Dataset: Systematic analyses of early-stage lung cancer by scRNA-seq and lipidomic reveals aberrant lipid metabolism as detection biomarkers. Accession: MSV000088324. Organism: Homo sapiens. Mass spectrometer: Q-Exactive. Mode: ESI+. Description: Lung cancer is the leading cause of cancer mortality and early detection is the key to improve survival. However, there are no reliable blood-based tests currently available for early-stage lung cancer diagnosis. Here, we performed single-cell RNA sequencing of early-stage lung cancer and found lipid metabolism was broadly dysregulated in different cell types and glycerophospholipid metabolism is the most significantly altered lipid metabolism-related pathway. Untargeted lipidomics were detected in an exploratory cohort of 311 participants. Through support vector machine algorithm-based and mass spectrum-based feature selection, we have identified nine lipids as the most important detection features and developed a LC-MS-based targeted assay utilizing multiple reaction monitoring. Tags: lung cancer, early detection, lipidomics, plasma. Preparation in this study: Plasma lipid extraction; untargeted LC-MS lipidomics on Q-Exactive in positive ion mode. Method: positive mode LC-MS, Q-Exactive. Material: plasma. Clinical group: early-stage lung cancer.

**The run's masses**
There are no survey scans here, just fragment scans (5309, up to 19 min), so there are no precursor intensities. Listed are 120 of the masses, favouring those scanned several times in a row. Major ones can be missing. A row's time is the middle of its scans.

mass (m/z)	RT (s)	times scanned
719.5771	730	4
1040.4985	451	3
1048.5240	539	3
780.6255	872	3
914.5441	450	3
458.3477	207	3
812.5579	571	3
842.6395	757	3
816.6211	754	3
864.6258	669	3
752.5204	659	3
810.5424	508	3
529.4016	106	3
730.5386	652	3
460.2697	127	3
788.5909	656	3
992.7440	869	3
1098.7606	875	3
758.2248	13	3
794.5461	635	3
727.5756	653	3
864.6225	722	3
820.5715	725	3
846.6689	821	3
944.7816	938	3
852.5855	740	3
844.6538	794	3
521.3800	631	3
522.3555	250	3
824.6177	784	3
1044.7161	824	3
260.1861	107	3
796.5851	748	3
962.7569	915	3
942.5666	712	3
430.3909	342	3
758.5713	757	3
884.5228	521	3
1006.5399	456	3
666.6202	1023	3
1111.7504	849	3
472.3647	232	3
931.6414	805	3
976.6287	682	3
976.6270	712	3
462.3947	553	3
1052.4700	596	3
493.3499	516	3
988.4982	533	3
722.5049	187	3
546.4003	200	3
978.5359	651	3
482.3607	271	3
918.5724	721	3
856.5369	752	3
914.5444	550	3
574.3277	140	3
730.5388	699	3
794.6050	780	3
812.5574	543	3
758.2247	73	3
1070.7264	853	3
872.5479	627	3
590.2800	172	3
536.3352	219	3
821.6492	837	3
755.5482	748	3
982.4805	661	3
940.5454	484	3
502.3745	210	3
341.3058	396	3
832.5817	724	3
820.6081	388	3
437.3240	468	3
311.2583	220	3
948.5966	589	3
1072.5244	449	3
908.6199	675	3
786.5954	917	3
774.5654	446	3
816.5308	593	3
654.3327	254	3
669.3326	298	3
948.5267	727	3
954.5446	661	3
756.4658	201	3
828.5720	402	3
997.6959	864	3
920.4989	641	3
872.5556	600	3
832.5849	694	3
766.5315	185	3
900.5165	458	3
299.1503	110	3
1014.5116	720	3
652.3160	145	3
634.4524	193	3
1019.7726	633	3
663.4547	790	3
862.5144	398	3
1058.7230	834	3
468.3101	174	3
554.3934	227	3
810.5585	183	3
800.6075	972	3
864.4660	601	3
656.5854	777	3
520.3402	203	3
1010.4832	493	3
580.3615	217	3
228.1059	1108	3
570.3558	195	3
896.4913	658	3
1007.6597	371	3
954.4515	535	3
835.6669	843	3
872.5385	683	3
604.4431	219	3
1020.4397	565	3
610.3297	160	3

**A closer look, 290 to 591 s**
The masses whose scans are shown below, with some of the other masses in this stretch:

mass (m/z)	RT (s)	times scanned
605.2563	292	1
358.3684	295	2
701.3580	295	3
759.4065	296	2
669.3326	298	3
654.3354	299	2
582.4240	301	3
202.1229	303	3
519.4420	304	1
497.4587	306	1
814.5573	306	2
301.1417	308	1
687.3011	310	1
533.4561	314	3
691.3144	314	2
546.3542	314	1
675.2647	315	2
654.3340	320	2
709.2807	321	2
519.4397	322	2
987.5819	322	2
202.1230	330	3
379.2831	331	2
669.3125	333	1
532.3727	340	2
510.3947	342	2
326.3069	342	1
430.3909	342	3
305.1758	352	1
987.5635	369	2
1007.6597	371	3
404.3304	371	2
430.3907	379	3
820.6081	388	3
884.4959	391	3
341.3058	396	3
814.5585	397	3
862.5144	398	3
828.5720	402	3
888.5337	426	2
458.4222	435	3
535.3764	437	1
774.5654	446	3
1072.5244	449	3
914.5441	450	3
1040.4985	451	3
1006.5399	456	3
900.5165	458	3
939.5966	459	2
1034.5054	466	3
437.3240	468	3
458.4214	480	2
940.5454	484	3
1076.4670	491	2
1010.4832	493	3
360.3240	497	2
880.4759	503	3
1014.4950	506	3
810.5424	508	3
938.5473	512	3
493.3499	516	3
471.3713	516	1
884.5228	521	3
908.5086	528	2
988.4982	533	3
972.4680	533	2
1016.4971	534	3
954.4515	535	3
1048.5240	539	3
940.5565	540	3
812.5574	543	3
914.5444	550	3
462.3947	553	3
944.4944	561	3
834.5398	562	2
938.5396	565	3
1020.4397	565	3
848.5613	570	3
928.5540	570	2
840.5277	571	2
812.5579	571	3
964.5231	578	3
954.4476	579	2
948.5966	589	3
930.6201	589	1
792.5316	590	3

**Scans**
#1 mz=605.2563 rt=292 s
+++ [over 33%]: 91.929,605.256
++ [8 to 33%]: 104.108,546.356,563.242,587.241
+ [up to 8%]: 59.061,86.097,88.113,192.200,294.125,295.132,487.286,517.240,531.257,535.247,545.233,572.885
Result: Losses from the precursor: C2H2O3 to 531.257. Low-mass fragments fit 104.108 C5H14NO+, 88.113 C5H14N+, 86.097 C5H12N+, 59.061 C2H7N2+. Often a marker: 104.108 (choline); isomers are possible.

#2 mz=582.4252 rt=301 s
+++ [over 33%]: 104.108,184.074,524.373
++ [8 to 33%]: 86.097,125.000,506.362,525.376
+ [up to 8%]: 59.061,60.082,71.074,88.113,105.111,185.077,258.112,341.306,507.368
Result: Low-mass fragments fit 104.108 C5H14NO+, 86.097 C5H12N+, 60.082 C3H10N+. Often a marker: 104.108 (choline); isomers are possible.

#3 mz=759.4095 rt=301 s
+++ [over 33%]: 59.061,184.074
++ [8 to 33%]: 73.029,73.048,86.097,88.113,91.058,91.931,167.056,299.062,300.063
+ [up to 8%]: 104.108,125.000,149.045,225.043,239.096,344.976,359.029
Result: Low-mass fragments fit 88.113 C5H14N+, 86.097 C5H12N+, 73.029 C3H5O2+, 59.061 C2H7N2+.

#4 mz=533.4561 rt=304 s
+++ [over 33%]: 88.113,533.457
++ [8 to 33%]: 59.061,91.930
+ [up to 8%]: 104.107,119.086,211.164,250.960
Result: Composition C32H62NaO4+; not identified further. Another ion of the same compound would help confirm this. Much of the strong signal is not assigned to this ion.

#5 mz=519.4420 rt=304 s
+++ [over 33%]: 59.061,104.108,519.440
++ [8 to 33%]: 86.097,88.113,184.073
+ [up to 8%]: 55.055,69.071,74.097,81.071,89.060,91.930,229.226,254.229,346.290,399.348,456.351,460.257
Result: Low-mass fragments fit 104.108 C5H14NO+, 89.060 C4H9O2+, 88.113 C5H14N+, 86.097 C5H12N+, 81.071 C6H9+, 74.097 C4H12N+, 69.071 C5H9+, 59.061 C2H7N2+, 55.055 C4H7+. Often a marker: 104.108 (choline); isomers are possible.

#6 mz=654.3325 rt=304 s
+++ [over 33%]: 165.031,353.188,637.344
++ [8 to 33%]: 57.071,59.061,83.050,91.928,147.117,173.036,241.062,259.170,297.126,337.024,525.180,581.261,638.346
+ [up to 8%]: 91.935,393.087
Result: Ion formula probably C33H54NO8P2+. This scan alone may not settle the call. Estimated probability 0.80.
Assigned peaks: 525.180 C25H35O8P2+ | 393.087 C15H23O8P2+ | 353.188 C19H30O4P+ | 297.126 C15H22O4P+ | 259.170 C17H23O2+ | 241.062 C11H14O4P+ | 173.036 C7H10O3P+ | 165.031 C5H10O4P+ | 147.117 C11H15+ | 83.050 C5H7O+ | 57.071 C4H9+

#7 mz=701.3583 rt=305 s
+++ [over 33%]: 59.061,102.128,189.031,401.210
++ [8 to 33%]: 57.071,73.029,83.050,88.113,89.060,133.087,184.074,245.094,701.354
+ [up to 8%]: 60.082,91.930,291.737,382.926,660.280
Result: Likely formula C35H58O10P2 ([M+H]+, ion C35H59O10P2+). This scan alone may not settle the call. Estimated probability 0.74.
Assigned peaks: 701.354 C35H59O10P2+ precursor | 401.210 C20H34O6P+ | 245.094 C11H18O4P+ | 189.031 C7H10O4P+ | 83.050 C5H7O+ | 73.029 C3H5O2+ | 57.071 C4H9+
Possible structures for C35H58O10P2 [M+H]+ (probability): COP(=O)(OC)OCC(CO)(CO)COP(=O)(Oc1ccc(C(C)(C)C)cc1C(C)(C)C)Oc1ccc(C(C)(C)C)cc1C(C)(C)C (in silico), p=15% | none of these, p=85%

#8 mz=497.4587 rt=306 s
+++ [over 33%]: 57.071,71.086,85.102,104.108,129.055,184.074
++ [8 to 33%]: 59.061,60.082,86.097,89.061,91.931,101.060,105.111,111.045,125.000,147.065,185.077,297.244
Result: Low-mass fragments fit 104.108 C5H14NO+, 89.061 C4H9O2+, 86.097 C5H12N+, 85.102 C6H13+, 71.086 C5H11+, 60.082 C3H10N+, 59.061 C2H7N2+, 57.071 C4H9+. Often a marker: 104.108 (choline); isomers are possible.

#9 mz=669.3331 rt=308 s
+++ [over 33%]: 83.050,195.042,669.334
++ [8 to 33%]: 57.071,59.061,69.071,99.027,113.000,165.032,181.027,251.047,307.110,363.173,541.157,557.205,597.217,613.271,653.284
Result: Likely formula C34H54O9P2 ([M+H]+, ion C34H55O9P2+). This scan alone may not settle the call. Estimated probability 0.77.
Assigned peaks: 669.334 C34H55O9P2+ precursor | 613.271 C30H47O9P2+ | 557.205 C26H39O9P2+ | 195.042 C6H12O5P+ | 181.027 C5H10O5P+ | 165.032 C5H10O4P+ | 113.000 CH6O4P+ | 83.050 C5H7O+ | 69.071 C5H9+ | 57.071 C4H9+
Possible structures for C34H54O9P2 [M+H]+ (probability): COP(=O)(OCC1(CO)COP(=O)(Oc2ccc(C(C)(C)C)cc2C(C)(C)C)OC1)Oc1ccc(C(C)(C)C)cc1C(C)(C)C (in silico), p=14% | none of these, p=86%

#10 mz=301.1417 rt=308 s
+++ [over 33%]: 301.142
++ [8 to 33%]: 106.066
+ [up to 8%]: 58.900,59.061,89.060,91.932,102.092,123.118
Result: Low-mass fragments fit 123.118 C9H15+, 106.066 C7H8N+, 89.060 C4H9O2+, 59.061 C2H7N2+. Often a marker: 89.060 (polyethylene glycol unit); isomers are possible.

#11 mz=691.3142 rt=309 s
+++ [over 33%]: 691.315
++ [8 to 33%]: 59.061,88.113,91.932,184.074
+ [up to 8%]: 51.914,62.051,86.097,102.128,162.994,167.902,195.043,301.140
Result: Low-mass fragments fit 102.128 C6H16N+, 88.113 C5H14N+, 86.097 C5H12N+, 59.061 C2H7N2+.

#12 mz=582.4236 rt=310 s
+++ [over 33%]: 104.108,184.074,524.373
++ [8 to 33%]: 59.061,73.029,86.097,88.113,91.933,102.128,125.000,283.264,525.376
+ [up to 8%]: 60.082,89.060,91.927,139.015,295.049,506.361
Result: Low-mass fragments fit 104.108 C5H14NO+, 102.128 C6H16N+, 89.060 C4H9O2+, 88.113 C5H14N+, 86.097 C5H12N+, 73.029 C3H5O2+, 60.082 C3H10N+, 59.061 C2H7N2+. Often a marker: 104.108 (choline); isomers are possible.

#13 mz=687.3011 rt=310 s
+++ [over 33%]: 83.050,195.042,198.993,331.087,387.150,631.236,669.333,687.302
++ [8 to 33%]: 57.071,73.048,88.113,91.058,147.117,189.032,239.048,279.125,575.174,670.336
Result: Low-mass fragments fit 88.113 C5H14N+, 57.071 C4H9+.

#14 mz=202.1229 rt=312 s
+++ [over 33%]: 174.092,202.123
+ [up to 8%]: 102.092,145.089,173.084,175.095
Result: Tentatively 6-ethoxy-2,4-dimethylquinoline, CCOc1ccc2nc(C)cc(C)c2c1 (C13H15NO, [M+H]+). Estimated probability 0.67.
Assigned peaks: 202.123 C13H16NO+ precursor | 174.092 C11H12NO+
Possible structures for C13H15NO [M+H]+ (probability): 6-ethoxy-2,4-dimethylquinoline, CCOc1ccc2nc(C)cc(C)c2c1, p=67% | none of these, p=33%

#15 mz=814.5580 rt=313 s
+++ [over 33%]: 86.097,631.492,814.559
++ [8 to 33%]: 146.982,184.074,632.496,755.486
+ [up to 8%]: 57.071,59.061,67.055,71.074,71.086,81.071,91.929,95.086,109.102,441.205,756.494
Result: Probably PC 34:1;O2, C42H82NO10P, as [M+Na]+. Estimated probability 0.79.
Assigned peaks: 814.559 C42H82NNaO10P+ precursor | 755.486 C39H73NaO10P+ | 146.982 C2H5NaO4P+ | 95.086 C7H11+ | 86.097 C5H12N+ | 81.071 C6H9+

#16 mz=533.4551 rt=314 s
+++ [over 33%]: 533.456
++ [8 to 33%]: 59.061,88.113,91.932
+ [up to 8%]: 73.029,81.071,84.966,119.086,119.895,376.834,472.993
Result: Composition C32H62NaO4+; not identified further. Another ion of the same compound would help confirm this.

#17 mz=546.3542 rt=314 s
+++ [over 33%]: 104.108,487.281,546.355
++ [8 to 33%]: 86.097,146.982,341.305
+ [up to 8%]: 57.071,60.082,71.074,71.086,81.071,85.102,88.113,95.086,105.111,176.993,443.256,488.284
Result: Likely formula C26H54NO7P ([M+Na]+, ion C26H54NNaO7P+). Estimated probability 0.98. Likely class: Glycerophospholipids.
Assigned peaks: 546.355 C26H54NNaO7P+ precursor | 487.281 C23H45NaO7P+ | 341.305 C21H41O3+ | 146.982 C2H5NaO4P+ | 104.108 C5H14NO+ | 88.113 C5H14N+ | 86.097 C5H12N+

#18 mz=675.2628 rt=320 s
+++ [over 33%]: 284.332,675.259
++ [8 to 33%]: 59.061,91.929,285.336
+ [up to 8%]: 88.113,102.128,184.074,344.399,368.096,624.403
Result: Ion formula probably C33H50KO8P2+. Another ion of the same compound would help confirm this. Much of the strong signal is not assigned to this ion.

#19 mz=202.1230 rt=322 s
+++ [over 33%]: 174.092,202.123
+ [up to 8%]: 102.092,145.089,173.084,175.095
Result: Tentatively 6-ethoxy-2,4-dimethylquinoline, CCOc1ccc2nc(C)cc(C)c2c1 (C13H15NO, [M+H]+). Estimated probability 0.67.
Assigned peaks: 202.123 C13H16NO+ precursor | 174.092 C11H12NO+
Possible structures for C13H15NO [M+H]+ (probability): 6-ethoxy-2,4-dimethylquinoline, CCOc1ccc2nc(C)cc(C)c2c1, p=67% | none of these, p=33%

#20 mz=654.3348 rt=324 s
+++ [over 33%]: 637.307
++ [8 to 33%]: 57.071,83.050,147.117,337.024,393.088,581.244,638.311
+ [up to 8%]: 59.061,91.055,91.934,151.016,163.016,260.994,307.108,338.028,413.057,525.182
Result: Tentatively CC(C)(C)c1ccc(OP2(=O)OCC3(CO2)COP(=O)(Oc2ccc(C(C)(C)C)cc2C(C)(C)C)OC3)c(C(C)(C)C)c1 (C33H50O8P2, [M+NH4]+). Estimated probability 0.63.
Assigned peaks: 637.307 C33H51O8P2+ | 581.244 C29H43O8P2+ | 525.182 C25H35O8P2+ | 393.088 C15H23O8P2+ | 260.994 C5H11O8P2+ | 147.117 C11H15+ | 83.050 C5H7O+ | 57.071 C4H9+
Possible structures for C33H50O8P2 [M+NH4]+ (probability): CC(C)(C)c1ccc(OP2(=O)OCC3(CO2)COP(=O)(Oc2ccc(C(C)(C)C)cc2C(C)(C)C)OC3)c(C(C)(C)C)c1, p=63% | none of these, p=37%

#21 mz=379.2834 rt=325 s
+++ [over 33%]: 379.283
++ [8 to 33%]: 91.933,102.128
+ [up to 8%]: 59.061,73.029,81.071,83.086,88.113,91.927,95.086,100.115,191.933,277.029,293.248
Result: Ion formula probably C23H39O4+. Possibly formed in the source.

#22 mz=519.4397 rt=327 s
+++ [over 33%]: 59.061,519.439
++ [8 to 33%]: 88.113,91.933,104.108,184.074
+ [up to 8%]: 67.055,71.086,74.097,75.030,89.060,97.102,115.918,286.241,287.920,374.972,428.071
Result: Composition C31H60NaO4+; not identified further. Another ion of the same compound would help confirm this.

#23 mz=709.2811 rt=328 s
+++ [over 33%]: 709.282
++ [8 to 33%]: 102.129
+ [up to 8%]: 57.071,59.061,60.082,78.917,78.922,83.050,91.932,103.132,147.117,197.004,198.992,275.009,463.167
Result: Low-mass fragments fit 102.129 C6H16N+, 60.082 C3H10N+, 59.061 C2H7N2+, 57.071 C4H9+.

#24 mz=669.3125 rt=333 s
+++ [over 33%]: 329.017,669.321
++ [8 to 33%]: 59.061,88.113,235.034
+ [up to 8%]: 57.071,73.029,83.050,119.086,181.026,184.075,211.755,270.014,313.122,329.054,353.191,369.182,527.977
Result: Low-mass fragments fit 88.113 C5H14N+, 59.061 C2H7N2+.

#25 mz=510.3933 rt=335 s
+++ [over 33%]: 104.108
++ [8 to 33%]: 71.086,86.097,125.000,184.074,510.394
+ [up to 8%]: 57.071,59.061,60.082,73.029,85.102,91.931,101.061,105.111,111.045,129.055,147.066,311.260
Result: LPC O-18:0, C26H56NO6P, [M+H]+ (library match).
Assigned peaks: 510.394 C26H57NO6P+ precursor | 125.000 C2H6O4P+ | 104.108 C5H14NO+ | 86.097 C5H12N+ | 85.102 C6H13+ | 71.086 C5H11+ | 60.082 C3H10N+ | 57.071 C4H9+

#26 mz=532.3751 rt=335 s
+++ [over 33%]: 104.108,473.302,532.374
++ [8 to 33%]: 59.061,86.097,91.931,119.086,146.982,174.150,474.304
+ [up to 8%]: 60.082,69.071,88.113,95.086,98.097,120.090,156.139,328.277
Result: Appears at about the same time as scan 25, and together they fit one molecule, C26H56NO6P, as [M+H]+ there and [M+Na]+ here. So this ion is probably C26H56NNaO6P+.
Assigned peaks: 532.374 C26H56NNaO6P+ precursor | 473.302 C23H47NaO6P+ | 146.982 C2H5NaO4P+ | 104.108 C5H14NO+ | 95.086 C7H11+ | 86.097 C5H12N+ | 60.082 C3H10N+

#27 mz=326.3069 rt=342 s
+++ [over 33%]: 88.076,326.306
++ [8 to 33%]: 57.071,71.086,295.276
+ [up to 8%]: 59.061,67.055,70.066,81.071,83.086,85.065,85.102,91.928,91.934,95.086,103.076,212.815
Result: Likely formula C20H39NO2 ([M+H]+, ion C20H40NO2+). Estimated probability 0.73.
Assigned peaks: 326.306 C20H40NO2+ precursor | 103.076 C5H11O2+ | 95.086 C7H11+ | 88.076 C4H10NO+ | 85.102 C6H13+ | 71.086 C5H11+ | 70.066 C4H8N+ | 57.071 C4H9+
Possible structures for C20H39NO2 [M+H]+ (probability): 1-morpholin-4-ylhexadecan-1-one, CCCCCCCCCCCCCCCC(=O)N1CCOCC1, p=44% | none of these, p=56%

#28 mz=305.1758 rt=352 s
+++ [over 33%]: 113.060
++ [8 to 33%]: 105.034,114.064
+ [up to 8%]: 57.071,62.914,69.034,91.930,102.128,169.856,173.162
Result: Composition C18H25O4+; not identified further. Estimated probability 0.99.
Assigned peaks: 113.060 C6H9O2+ | 105.034 C7H5O+ | 69.034 C4H5O+

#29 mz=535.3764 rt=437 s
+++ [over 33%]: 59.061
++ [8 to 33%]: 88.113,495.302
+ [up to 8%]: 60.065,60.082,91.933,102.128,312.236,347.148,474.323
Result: Composition C30H51N2O6+; not identified further. Another ion of the same compound would help confirm this. Estimated probability 0.90.
Assigned peaks: 88.113 C5H14N+ | 59.061 C2H7N2+

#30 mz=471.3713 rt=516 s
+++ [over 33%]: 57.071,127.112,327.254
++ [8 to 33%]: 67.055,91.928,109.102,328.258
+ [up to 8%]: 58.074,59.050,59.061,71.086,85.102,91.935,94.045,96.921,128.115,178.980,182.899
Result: Ion formula probably C27H51O6+.
Assigned peaks: 327.254 C19H35O4+ | 127.112 C8H15O+ | 109.102 C8H13+ | 67.055 C5H7+ | 57.071 C4H9+

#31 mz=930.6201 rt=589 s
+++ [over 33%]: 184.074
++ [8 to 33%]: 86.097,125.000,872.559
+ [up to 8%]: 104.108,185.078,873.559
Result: Ion formula probably C51H90NNaO10P+. Another ion of the same compound would help confirm this. Estimated probability 0.60.
Assigned peaks: 86.097 C5H12N+

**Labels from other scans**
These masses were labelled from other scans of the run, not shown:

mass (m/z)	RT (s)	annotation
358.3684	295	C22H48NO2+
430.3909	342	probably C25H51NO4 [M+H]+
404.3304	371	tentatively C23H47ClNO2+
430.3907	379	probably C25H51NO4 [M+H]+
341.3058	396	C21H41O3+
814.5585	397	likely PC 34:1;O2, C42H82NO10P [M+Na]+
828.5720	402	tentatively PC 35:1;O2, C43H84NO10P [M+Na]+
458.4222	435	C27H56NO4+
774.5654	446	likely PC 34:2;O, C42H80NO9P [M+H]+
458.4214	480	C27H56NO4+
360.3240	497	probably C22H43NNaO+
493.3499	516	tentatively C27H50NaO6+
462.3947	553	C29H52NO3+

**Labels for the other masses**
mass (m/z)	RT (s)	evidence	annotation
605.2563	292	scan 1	unassigned
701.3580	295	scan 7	probably C35H58O10P2 [M+H]+
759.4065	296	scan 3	unassigned
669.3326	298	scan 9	probably C34H54O9P2 [M+H]+
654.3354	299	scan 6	tentatively C33H54NO8P2+
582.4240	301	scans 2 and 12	unassigned
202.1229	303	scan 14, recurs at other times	tentatively 6-ethoxy-2,4-dimethylquinoline, C13H15NO [M+H]+ (perhaps background, or a peak's tail)
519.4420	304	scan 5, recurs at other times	unassigned (perhaps background, or a peak's tail)
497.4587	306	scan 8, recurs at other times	unassigned (perhaps background, or a peak's tail)
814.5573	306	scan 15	likely PC 34:1;O2, C42H82NO10P [M+Na]+
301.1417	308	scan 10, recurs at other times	unassigned (perhaps background, or a peak's tail)
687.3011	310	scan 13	unassigned
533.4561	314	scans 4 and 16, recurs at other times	probably C32H62NaO4+ (the spectrum may be mixed) (perhaps background, or a peak's tail)
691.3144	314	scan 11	unassigned
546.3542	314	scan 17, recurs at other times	probably C26H54NO7P [M+Na]+ (perhaps background, or a peak's tail)
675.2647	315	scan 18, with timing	probably [M+K]+ of the molecule that gives 654.3340 (C33H50O8P2), usually a lab contaminant
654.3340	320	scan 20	tentatively CC(C)(C)c1ccc(OP2(=O)OCC3(CO2)COP(=O)(Oc2ccc(C(C)(C)C)cc2C(C)(C)C)OC3)c(C(C)(C)C)c1, C33H50O8P2 [M+NH4]+, usually a lab contaminant
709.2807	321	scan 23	unassigned
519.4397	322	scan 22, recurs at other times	probably C31H60NaO4+ (perhaps background, or a peak's tail)
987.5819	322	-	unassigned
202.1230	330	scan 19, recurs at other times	tentatively 6-ethoxy-2,4-dimethylquinoline, C13H15NO [M+H]+ (perhaps background, or a peak's tail)
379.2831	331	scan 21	tentatively C23H39O4+
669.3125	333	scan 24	unassigned
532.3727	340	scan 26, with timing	probably [M+Na]+ of the molecule that gives 510.3947 (putatively LPC O-18:0)
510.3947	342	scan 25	putatively LPC O-18:0, C26H56NO6P [M+H]+
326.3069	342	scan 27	probably C20H39NO2 [M+H]+
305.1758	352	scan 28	C18H25O4+
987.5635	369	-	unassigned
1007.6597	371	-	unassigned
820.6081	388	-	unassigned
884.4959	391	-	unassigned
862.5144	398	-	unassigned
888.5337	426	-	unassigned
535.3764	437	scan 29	probably C30H51N2O6+
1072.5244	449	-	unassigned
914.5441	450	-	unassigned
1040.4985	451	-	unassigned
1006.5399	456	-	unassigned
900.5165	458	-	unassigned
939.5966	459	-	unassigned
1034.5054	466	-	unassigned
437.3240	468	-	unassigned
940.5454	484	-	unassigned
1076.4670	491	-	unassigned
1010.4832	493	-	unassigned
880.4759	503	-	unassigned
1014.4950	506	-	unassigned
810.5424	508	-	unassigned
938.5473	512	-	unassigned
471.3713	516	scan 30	tentatively C27H51O6+
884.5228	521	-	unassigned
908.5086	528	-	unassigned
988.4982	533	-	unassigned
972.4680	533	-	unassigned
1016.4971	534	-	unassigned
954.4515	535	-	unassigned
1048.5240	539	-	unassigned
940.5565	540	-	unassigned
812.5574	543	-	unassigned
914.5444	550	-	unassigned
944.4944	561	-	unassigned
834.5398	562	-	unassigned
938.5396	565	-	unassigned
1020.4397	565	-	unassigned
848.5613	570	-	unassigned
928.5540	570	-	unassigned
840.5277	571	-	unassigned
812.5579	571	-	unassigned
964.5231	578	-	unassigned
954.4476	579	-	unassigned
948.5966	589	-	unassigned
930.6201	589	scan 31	tentatively C51H90NNaO10P+
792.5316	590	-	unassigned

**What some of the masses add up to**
- At 320 s, 2 masses probably come from one molecule, tentatively CC(C)(C)c1ccc(OP2(=O)OCC3(CO2)COP(=O)(Oc2ccc(C(C)(C)C)cc2C(C)(C)C)OC3)c(C(C)(C)C)c1 (C33H50O8P2), usually a lab contaminant: 654.3340 [M+NH4]+ and 675.2647 [M+K]+.
- At 342 s, 2 masses probably come from one molecule, putatively LPC O-18:0 (C26H56NO6P): 510.3947 [M+H]+ and 532.3727 [M+Na]+.